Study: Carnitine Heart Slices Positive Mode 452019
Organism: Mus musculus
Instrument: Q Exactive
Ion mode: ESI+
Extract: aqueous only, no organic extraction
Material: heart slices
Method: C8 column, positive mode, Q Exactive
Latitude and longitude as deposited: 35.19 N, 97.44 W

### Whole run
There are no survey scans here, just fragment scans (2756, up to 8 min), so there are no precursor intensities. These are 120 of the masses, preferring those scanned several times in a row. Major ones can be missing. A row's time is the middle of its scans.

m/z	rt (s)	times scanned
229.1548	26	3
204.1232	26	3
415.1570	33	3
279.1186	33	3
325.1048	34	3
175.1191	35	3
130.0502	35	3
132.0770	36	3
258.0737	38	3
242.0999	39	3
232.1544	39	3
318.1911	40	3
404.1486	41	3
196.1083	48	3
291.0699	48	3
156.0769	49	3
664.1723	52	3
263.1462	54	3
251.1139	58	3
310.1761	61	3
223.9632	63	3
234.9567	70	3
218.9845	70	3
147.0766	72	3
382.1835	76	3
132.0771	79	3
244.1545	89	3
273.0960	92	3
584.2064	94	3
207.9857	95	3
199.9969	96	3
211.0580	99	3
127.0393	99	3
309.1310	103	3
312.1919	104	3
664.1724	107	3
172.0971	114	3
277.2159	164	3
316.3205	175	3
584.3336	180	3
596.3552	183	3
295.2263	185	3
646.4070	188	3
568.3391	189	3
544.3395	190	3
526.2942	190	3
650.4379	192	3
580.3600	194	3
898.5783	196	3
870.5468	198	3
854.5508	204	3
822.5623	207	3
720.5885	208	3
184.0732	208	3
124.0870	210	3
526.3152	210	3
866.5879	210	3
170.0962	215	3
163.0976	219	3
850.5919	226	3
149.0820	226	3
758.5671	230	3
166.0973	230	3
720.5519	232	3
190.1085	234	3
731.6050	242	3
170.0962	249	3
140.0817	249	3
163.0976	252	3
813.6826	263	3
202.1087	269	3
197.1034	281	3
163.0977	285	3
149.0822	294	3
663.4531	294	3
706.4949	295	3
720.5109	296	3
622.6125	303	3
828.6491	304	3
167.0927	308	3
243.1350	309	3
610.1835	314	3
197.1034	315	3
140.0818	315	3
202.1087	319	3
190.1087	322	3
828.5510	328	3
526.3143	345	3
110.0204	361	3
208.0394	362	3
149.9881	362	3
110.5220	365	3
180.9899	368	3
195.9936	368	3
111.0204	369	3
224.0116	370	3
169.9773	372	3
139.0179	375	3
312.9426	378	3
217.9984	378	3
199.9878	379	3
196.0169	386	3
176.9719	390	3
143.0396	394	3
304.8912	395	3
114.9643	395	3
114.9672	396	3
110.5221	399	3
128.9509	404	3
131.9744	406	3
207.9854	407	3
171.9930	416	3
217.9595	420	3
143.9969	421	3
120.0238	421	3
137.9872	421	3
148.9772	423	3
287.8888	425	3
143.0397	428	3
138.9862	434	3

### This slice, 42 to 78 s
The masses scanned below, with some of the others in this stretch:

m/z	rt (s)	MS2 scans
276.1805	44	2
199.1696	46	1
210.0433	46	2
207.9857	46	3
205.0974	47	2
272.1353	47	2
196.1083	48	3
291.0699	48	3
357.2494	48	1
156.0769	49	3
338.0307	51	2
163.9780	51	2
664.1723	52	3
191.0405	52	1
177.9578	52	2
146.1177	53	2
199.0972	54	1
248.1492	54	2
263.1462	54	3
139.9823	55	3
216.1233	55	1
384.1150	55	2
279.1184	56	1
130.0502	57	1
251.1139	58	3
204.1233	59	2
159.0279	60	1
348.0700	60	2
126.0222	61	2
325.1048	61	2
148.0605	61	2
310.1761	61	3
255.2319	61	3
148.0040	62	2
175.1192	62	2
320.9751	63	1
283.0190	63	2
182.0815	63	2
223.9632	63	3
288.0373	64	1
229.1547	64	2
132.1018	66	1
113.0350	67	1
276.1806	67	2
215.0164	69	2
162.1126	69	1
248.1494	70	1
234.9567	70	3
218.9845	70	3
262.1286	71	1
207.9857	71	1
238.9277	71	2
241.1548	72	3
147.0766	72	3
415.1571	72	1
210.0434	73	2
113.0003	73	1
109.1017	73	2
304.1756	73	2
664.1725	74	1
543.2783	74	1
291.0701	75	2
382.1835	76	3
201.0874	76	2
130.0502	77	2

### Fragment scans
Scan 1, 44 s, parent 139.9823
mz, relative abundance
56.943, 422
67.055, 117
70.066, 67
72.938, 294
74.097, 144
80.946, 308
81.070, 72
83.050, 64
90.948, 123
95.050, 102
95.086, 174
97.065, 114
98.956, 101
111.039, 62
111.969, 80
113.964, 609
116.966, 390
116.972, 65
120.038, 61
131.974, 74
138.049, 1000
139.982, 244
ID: Reads as inorganic or metal-containing ion. This scan alone may not settle the call.

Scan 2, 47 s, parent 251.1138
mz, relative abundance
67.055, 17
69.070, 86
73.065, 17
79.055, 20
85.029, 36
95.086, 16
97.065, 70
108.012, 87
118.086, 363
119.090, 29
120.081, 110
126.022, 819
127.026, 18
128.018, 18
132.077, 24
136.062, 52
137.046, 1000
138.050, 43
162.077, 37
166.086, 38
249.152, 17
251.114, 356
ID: Ion formula probably C11H15N4O3+. The call may need more than this one scan.
Peak formulas, by exact mass:
  69.070 C5H9+
  97.065 C6H9O+
  118.086 C5H12NO2+
  120.081 C8H10N+
  137.046 C5H5N4O+
  251.114 C11H15N4O3+ (precursor)

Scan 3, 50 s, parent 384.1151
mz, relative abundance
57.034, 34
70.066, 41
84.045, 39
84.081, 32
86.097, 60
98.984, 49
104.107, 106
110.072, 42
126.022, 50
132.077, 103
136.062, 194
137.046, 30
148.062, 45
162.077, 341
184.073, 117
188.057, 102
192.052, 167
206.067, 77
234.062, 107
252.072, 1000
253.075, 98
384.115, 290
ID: Tentative: S-N6-succinyladenosine (C14H17N5O8, [M+H]+), C(=O)(O)CC(Nc1ncnc2c1ncn2C1OC(CO)C(O)C1O)C(=O)O, or a close isomer. Class: Purine nucleosides.
Peak formulas, by exact mass:
  57.034 C3H5O+
  148.062 C6H6N5+
  384.115 C14H18N5O8+ (precursor)

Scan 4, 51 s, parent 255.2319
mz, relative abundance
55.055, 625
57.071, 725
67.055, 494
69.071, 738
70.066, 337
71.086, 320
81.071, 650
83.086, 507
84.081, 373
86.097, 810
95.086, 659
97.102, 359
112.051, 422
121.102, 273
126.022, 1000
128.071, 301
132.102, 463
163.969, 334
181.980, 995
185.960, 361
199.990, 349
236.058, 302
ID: By mass alone: 97.102 C7H13+, 95.086 C7H11+, 83.086 C6H11+, 81.071 C6H9+, 71.086 C5H11+, 69.071 C5H9+, 67.055 C5H7+, 57.071 C4H9+, 55.055 C4H7+. Formula: undetermined. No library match.

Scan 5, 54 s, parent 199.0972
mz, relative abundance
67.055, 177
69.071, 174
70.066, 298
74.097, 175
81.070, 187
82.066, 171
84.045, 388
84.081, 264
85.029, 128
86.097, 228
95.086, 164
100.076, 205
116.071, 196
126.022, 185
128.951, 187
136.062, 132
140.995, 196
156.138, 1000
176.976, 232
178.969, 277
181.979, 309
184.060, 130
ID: Precursor loses C5H8O4 to 67.055. By mass alone: 95.086 C7H11+, 85.029 C4H5O2+, 82.066 C5H8N+, 81.070 C6H9+, 70.066 C4H8N+, 69.071 C5H9+, 67.055 C5H7+. Commonly read as 70.066 (proline immonium), though other structures fit. Formula: undetermined. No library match.

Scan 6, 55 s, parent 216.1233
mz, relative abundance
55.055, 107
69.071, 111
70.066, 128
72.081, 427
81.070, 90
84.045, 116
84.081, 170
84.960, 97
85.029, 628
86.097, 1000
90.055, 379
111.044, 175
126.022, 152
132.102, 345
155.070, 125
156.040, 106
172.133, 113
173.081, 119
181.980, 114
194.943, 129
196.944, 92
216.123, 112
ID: C10H18NO4+; most likely C10H17NO4 as [M+H]+. No structure assigned.
Peak formulas, by exact mass:
  55.055 C4H7+
  69.071 C5H9+
  70.066 C4H8N+
  72.081 C4H10N+
  81.070 C6H9+
  84.045 C4H6NO+
  84.081 C5H10N+
  85.029 C4H5O2+
  86.097 C5H12N+
  90.055 C3H8NO2+
  111.044 C6H7O2+
  132.102 C6H14NO2+
  155.070 C8H11O3+
  172.133 C9H18NO2+
  173.081 C8H13O4+
  216.123 C10H18NO4+ (precursor)

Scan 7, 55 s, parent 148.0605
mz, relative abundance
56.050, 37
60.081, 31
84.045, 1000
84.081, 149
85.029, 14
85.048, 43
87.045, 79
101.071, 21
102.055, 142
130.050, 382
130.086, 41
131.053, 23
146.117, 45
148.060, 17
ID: C5H9NO4, seen as [M+H]+. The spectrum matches glutamic acid, NC(CCC(=O)O)C(=O)O (MSI level 2). Belongs to Carboxylic acids and derivatives.
Peak formulas, by exact mass:
  56.050 C3H6N+
  84.045 C4H6NO+
  85.029 C4H5O2+
  102.055 C4H8NO2+
  130.050 C5H8NO3+
  148.060 C5H10NO4+ (precursor)

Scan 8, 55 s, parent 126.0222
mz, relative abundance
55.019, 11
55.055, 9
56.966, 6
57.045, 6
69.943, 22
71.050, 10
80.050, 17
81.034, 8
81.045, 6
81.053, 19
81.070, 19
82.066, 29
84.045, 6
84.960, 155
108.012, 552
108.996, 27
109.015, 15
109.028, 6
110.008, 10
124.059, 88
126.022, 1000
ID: [M+H]+ of C2H7NO3S: Taurine, NCCS(=O)(=O)O. Likely class: Organic sulfonic acids and derivatives.
Peak formulas, by exact mass:
  108.012 C2H6NO2S+
  108.996 C2H5O3S+
  126.022 C2H8NO3S+ (precursor)
Chance of each structure for C2H7NO3S [M+H]+:
  Taurine, NCCS(=O)(=O)O (0.91)
  not listed (0.09)

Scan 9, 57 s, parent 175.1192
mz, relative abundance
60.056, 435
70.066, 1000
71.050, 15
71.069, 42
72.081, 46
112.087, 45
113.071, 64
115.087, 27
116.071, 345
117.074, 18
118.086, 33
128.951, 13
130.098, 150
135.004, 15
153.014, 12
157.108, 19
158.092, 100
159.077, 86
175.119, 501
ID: Putatively Arginine (C6H14N4O2, [M+H]+): N=C(N)NCCCC(N)C(=O)O.
Peak formulas, by exact mass:
  70.066 C4H8N+
  71.050 C4H7O+
  72.081 C4H10N+
  112.087 C5H10N3+
  115.087 C5H11N2O+
  116.071 C5H10NO2+
  130.098 C5H12N3O+
  158.092 C6H12N3O2+
  175.119 C6H15N4O2+ (precursor)

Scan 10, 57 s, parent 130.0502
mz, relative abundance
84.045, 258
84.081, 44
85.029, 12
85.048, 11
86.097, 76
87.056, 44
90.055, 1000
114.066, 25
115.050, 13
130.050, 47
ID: Elutes with scan 7, and the two masses fit one molecule, C5H9NO4, as [M+H]+ there and [M+H-H2O]+ here. So this ion is probably C5H8NO3+.
Peak formulas, by exact mass:
  84.045 C4H6NO+
  130.050 C5H8NO3+ (precursor)

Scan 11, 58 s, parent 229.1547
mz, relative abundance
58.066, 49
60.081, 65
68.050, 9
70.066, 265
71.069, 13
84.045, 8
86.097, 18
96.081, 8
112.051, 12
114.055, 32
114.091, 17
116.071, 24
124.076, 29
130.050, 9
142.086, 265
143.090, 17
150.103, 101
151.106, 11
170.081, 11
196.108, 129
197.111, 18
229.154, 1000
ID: Ion formula C11H21N2O3+; adduct and structure open.
Peak formulas, by exact mass:
  58.066 C3H8N+
  60.081 C3H10N+
  70.066 C4H8N+
  86.097 C5H12N+
  114.055 C5H8NO2+
  114.091 C6H12NO+
  116.071 C5H10NO2+
  124.076 C7H10NO+
  142.086 C7H12NO2+
  170.081 C8H12NO3+
  229.154 C11H21N2O3+ (precursor)

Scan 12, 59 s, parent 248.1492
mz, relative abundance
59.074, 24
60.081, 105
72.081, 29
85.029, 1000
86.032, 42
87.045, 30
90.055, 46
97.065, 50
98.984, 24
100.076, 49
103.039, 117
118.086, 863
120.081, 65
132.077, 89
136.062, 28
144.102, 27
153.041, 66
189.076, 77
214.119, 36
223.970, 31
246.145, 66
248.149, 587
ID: [M+H]+ of CAR 4:0;O, C11H21NO5 (rule-based lipid annotation). The places of the oxygens and of any double bond are not determined.
Peak formulas, by exact mass:
  60.081 C3H10N+
  85.029 C4H5O2+
  90.055 C3H8NO2+
  97.065 C6H9O+
  100.076 C5H10NO+
  103.039 C4H7O3+
  118.086 C5H12NO2+
  120.081 C8H10N+
  189.076 C8H13O5+
  248.149 C11H22NO5+ (precursor)

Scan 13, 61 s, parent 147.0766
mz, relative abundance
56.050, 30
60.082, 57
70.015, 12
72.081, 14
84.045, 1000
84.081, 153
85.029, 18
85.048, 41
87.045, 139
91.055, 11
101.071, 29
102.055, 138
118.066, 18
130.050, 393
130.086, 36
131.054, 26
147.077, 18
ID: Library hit: Glutamine; C5H10N2O3; [M+H]+; N=C(O)CCC(N)C(=O)O.
Peak formulas, by exact mass:
  56.050 C3H6N+
  84.045 C4H6NO+
  85.029 C4H5O2+
  101.071 C4H9N2O+
  102.055 C4H8NO2+
  130.050 C5H8NO3+
  147.077 C5H11N2O3+ (precursor)

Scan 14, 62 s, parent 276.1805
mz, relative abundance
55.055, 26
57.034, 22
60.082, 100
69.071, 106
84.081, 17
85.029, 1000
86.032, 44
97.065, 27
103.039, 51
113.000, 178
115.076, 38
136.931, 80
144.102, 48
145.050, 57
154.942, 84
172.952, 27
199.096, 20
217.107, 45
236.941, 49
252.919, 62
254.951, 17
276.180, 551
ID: Fragments are those of a acylcarnitine. Mass fits CAR 6:0;O, C13H25NO5, as [M+H]+.
Peak formulas, by exact mass:
  60.082 C3H10N+
  69.071 C5H9+
  85.029 C4H5O2+
  103.039 C4H7O3+
  144.102 C7H14NO2+
  145.050 C6H9O4+
  217.107 C10H17O5+
  276.180 C13H26NO5+ (precursor)

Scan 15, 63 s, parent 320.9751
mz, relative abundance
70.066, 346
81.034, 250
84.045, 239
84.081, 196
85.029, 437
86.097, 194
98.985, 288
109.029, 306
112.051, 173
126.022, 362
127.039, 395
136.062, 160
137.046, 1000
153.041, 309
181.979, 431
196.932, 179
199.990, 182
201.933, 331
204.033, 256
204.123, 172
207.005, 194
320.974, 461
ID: By mass alone: 86.097 C5H12N+, 85.029 C4H5O2+, 84.081 C5H10N+, 84.045 C4H6NO+, 81.034 C5H5O+, 70.066 C4H8N+. Commonly read as 86.097 (leucine or isoleucine immonium), 84.081 (lysine or pipecolate immonium), 84.045 (glutamate or glutamine fragment), though other structures fit. Formula: undetermined. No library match.

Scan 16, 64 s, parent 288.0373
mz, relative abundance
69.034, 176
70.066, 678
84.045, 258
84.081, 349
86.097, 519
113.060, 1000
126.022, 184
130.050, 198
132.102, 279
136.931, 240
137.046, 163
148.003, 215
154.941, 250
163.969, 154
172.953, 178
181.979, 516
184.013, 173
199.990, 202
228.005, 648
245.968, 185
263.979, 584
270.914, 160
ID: By mass alone: 130.050 C5H8NO3+, 86.097 C5H12N+, 84.081 C5H10N+, 84.045 C4H6NO+, 70.066 C4H8N+, 69.034 C4H5O+. Commonly read as 86.097 (leucine or isoleucine immonium), 84.081 (lysine or pipecolate immonium), 84.045 (glutamate or glutamine fragment), though other structures fit. Formula: undetermined. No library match.

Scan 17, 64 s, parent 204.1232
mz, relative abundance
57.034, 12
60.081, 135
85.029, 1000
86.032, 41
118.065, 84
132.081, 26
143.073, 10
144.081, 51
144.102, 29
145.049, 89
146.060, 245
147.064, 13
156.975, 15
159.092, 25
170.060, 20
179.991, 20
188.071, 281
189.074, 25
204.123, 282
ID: Ion formula C9H18NO4+; adduct and structure open.
Peak formulas, by exact mass:
  60.081 C3H10N+
  85.029 C4H5O2+
  118.065 C8H8N+
  145.049 C6H9O4+
  204.123 C9H18NO4+ (precursor)

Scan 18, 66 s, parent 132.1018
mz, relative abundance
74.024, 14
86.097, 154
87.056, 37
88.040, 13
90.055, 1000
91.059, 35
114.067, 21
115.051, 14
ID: C6H14NO2+; most likely C6H13NO2 as [M+H]+. No structure assigned. Likely class: Carboxylic acids and derivatives.
Peak formulas, by exact mass:
  86.097 C5H12N+
  90.055 C3H8NO2+
Chance of each structure for C6H13NO2 [M+H]+:
  2-(propan-2-ylamino)propanoic acid, CC(C)NC(C)C(=O)O (0.06)
  Leucine, CC(C)CC(N)C(=O)O (0.05)
  not listed (0.89)

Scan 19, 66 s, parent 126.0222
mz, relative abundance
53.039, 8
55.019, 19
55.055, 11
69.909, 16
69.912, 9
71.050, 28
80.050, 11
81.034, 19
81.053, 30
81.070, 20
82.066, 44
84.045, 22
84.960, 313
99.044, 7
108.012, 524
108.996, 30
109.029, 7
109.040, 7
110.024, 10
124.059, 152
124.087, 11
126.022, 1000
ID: [M+H]+ of C2H7NO3S: Taurine, NCCS(=O)(=O)O. Likely class: Organic sulfonic acids and derivatives.
Peak formulas, by exact mass:
  108.012 C2H6NO2S+
  108.996 C2H5O3S+
  126.022 C2H8NO3S+ (precursor)
Chance of each structure for C2H7NO3S [M+H]+:
  Taurine, NCCS(=O)(=O)O (0.93)
  not listed (0.07)

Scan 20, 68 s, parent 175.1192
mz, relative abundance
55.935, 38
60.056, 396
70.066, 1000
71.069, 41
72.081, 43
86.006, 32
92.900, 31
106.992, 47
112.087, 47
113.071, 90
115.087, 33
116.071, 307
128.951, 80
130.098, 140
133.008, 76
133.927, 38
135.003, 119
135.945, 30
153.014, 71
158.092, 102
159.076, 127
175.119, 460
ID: Tentative: Arginine (C6H14N4O2, [M+H]+), N=C(N)NCCCC(N)C(=O)O, or a close isomer. Belongs to Organic acids and derivatives > Carboxylic acids and derivatives.
Peak formulas, by exact mass:
  70.066 C4H8N+
  72.081 C4H10N+
  112.087 C5H10N3+
  115.087 C5H11N2O+
  116.071 C5H10NO2+
  130.098 C5H12N3O+
  158.092 C6H12N3O2+
  175.119 C6H15N4O2+ (precursor)

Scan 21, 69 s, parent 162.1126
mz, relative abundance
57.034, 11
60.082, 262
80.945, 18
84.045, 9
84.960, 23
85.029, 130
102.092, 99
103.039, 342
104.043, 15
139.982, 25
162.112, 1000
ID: [M+H]+ of Carnitine (C7H15NO3); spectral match. C[N+](C)(C)CC(O)CC(=O)[O-].
Peak formulas, by exact mass:
  57.034 C3H5O+
  60.082 C3H10N+ protonated trimethylamine
  85.029 C4H5O2+ acylcarnitine marker
  102.092 C5H12NO+
  103.039 C4H7O3+
  162.112 C7H16NO3+ (precursor)

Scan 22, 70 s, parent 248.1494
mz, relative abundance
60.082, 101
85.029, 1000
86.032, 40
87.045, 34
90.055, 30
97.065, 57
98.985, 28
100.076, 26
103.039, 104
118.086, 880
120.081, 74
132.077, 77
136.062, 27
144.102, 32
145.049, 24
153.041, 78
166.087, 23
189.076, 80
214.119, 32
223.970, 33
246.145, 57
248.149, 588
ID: [M+H]+ of CAR 4:0;O, C11H21NO5 (rule-based lipid annotation).
Peak formulas, by exact mass:
  60.082 C3H10N+
  85.029 C4H5O2+
  97.065 C6H9O+
  103.039 C4H7O3+
  118.086 C5H12NO2+
  120.081 C8H10N+
  189.076 C8H13O5+
  248.149 C11H22NO5+ (precursor)

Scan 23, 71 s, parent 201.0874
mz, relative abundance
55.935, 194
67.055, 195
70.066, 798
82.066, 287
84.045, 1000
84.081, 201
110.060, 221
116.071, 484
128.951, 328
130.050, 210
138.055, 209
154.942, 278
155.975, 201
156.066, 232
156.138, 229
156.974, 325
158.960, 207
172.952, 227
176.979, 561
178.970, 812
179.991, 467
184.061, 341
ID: Ion formula probably C8H13N2O4+. The call may need more than this one scan.
Peak formulas, by exact mass:
  67.055 C5H7+
  70.066 C4H8N+
  82.066 C5H8N+
  84.045 C4H6NO+
  84.081 C5H10N+
  110.060 C6H8NO+
  116.071 C5H10NO2+
  130.050 C5H8NO3+
  138.055 C7H8NO2+
  156.066 C7H10NO3+
  184.061 C8H10NO4+

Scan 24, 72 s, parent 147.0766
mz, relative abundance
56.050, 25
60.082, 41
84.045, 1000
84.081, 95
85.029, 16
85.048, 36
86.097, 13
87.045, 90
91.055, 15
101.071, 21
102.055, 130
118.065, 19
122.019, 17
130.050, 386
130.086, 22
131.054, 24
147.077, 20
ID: Glutamine, C5H10N2O3, [M+H]+, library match (level 2). SMILES C(=N)(O)CCC(N)C(=O)O.
Peak formulas, by exact mass:
  56.050 C3H6N+
  84.045 C4H6NO+
  85.029 C4H5O2+
  101.071 C4H9N2O+
  102.055 C4H8NO2+
  130.050 C5H8NO3+
  147.077 C5H11N2O3+ (precursor)

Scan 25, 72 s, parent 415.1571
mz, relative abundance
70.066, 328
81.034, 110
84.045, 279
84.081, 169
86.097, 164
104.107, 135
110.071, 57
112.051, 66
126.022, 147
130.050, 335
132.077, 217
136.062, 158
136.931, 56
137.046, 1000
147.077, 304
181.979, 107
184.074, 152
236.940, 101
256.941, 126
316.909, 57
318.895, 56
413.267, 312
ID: By mass alone: 147.077 C5H11N2O3+, 130.050 C5H8NO3+, 112.051 C4H6N3O+, 110.071 C5H8N3+, 104.107 C5H14NO+, 86.097 C5H12N+, 84.081 C5H10N+, 84.045 C4H6NO+, 81.034 C5H5O+, 70.066 C4H8N+. Commonly read as 84.081 (lysine or pipecolate immonium), 84.045 (glutamate or glutamine fragment), 70.066 (proline immonium), though other structures fit. Formula candidates: C15H23N6O8+, score 0.09. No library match.

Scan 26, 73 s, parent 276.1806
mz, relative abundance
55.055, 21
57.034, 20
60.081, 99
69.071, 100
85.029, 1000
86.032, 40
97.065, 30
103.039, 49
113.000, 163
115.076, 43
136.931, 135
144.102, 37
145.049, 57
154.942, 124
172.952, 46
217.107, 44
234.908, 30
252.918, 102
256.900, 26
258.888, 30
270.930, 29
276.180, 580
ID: [M+H]+ of CAR 6:0;O, C13H25NO5 (rule-based lipid annotation). The places of the oxygens and of any double bond are not determined.
Peak formulas, by exact mass:
  60.081 C3H10N+
  69.071 C5H9+
  85.029 C4H5O2+
  103.039 C4H7O3+
  115.076 C6H11O2+
  145.049 C6H9O4+
  217.107 C10H17O5+
  276.180 C13H26NO5+ (precursor)

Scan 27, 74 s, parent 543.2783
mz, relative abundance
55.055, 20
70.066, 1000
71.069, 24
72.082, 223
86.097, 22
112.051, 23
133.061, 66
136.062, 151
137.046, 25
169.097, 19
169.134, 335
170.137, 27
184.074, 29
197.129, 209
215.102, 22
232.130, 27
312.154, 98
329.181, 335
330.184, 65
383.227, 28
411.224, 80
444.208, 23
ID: C23H39N6O9+; most likely C23H38N6O9 as [M+H]+. No structure assigned. Likely class: Polypeptides.
Peak formulas, by exact mass:
  70.066 C4H8N+
  72.082 C4H10N+
  133.061 C4H9N2O3+
  169.134 C9H17N2O+
  197.129 C10H17N2O2+
  411.224 C19H31N4O6+
Chance of each structure for C23H38N6O9 [M+H]+:
  CC(C)C(N)C(=O)NC(CC(=O)O)C(=O)N1CCCC1C(=O)NC(C(=O)NC(CC(N)=O)C(=O)O)C(C)C (in silico) (0.20)
  not listed (0.80)

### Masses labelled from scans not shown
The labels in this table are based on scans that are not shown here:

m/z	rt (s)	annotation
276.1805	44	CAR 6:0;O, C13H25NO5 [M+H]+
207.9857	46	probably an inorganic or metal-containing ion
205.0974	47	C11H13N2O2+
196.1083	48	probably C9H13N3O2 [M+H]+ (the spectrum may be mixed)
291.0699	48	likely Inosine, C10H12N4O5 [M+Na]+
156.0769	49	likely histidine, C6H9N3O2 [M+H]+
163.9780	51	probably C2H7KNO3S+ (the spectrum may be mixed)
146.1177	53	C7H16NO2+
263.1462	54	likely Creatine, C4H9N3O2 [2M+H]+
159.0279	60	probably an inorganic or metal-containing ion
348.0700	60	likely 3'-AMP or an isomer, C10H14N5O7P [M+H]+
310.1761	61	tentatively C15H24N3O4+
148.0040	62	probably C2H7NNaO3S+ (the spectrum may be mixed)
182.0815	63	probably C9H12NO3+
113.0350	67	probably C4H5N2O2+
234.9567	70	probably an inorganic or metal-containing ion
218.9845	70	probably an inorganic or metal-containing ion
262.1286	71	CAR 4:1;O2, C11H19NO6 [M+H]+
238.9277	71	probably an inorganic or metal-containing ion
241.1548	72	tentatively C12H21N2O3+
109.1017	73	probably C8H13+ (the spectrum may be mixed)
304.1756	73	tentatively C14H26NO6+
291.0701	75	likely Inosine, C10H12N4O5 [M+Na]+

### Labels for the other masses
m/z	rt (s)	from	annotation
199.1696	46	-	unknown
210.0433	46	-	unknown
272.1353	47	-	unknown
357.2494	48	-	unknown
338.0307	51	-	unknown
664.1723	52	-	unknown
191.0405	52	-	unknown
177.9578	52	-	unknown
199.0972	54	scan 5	unknown
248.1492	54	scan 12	CAR 4:0;O, C11H21NO5 [M+H]+
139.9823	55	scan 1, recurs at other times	probably an inorganic or metal-containing ion (perhaps background, or a peak's tail)
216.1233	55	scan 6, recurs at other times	probably C10H17NO4 [M+H]+ (perhaps background, or a peak's tail)
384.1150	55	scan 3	tentatively S-N6-succinyladenosine or an isomer, C14H17N5O8 [M+H]+
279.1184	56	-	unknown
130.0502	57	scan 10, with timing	probably [M+H-H2O]+ of the molecule that gives 148.0605 (putatively glutamic acid)
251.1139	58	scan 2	tentatively C11H15N4O3+
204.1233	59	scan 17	C9H18NO4+
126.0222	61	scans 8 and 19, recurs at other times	Taurine, C2H7NO3S [M+H]+ (perhaps background, or a peak's tail)
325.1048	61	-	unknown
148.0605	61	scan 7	putatively glutamic acid, C5H9NO4 [M+H]+
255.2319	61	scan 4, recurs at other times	unknown (perhaps background, or a peak's tail)
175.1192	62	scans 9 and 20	putatively Arginine, C6H14N4O2 [M+H]+
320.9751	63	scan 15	unknown
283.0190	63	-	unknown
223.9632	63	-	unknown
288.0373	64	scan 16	unknown
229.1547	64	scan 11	C11H21N2O3+
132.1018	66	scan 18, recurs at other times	probably C6H13NO2 [M+H]+ (perhaps background, or a peak's tail)
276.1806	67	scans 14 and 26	CAR 6:0;O, C13H25NO5 [M+H]+
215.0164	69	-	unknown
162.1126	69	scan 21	putatively Carnitine, C7H15NO3 [M+H]+
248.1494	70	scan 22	CAR 4:0;O, C11H21NO5 [M+H]+
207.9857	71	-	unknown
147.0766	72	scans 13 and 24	putatively Glutamine, C5H10N2O3 [M+H]+
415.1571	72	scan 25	unknown
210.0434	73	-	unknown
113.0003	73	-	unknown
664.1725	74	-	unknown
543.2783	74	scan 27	probably C23H38N6O9 [M+H]+
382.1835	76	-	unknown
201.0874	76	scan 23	tentatively C8H13N2O4+
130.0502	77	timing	probably [M+H-NH3]+ of the molecule that gives 147.0766 (putatively Glutamine)

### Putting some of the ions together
- At 61 s, 2 masses probably come from one molecule, putatively glutamic acid (C5H9NO4): 148.0605 [M+H]+ and 130.0502 [M+H-H2O]+.
- At 72 s, 2 masses probably come from one molecule, putatively Glutamine (C5H10N2O3): 147.0766 [M+H]+ and 130.0502 [M+H-NH3]+.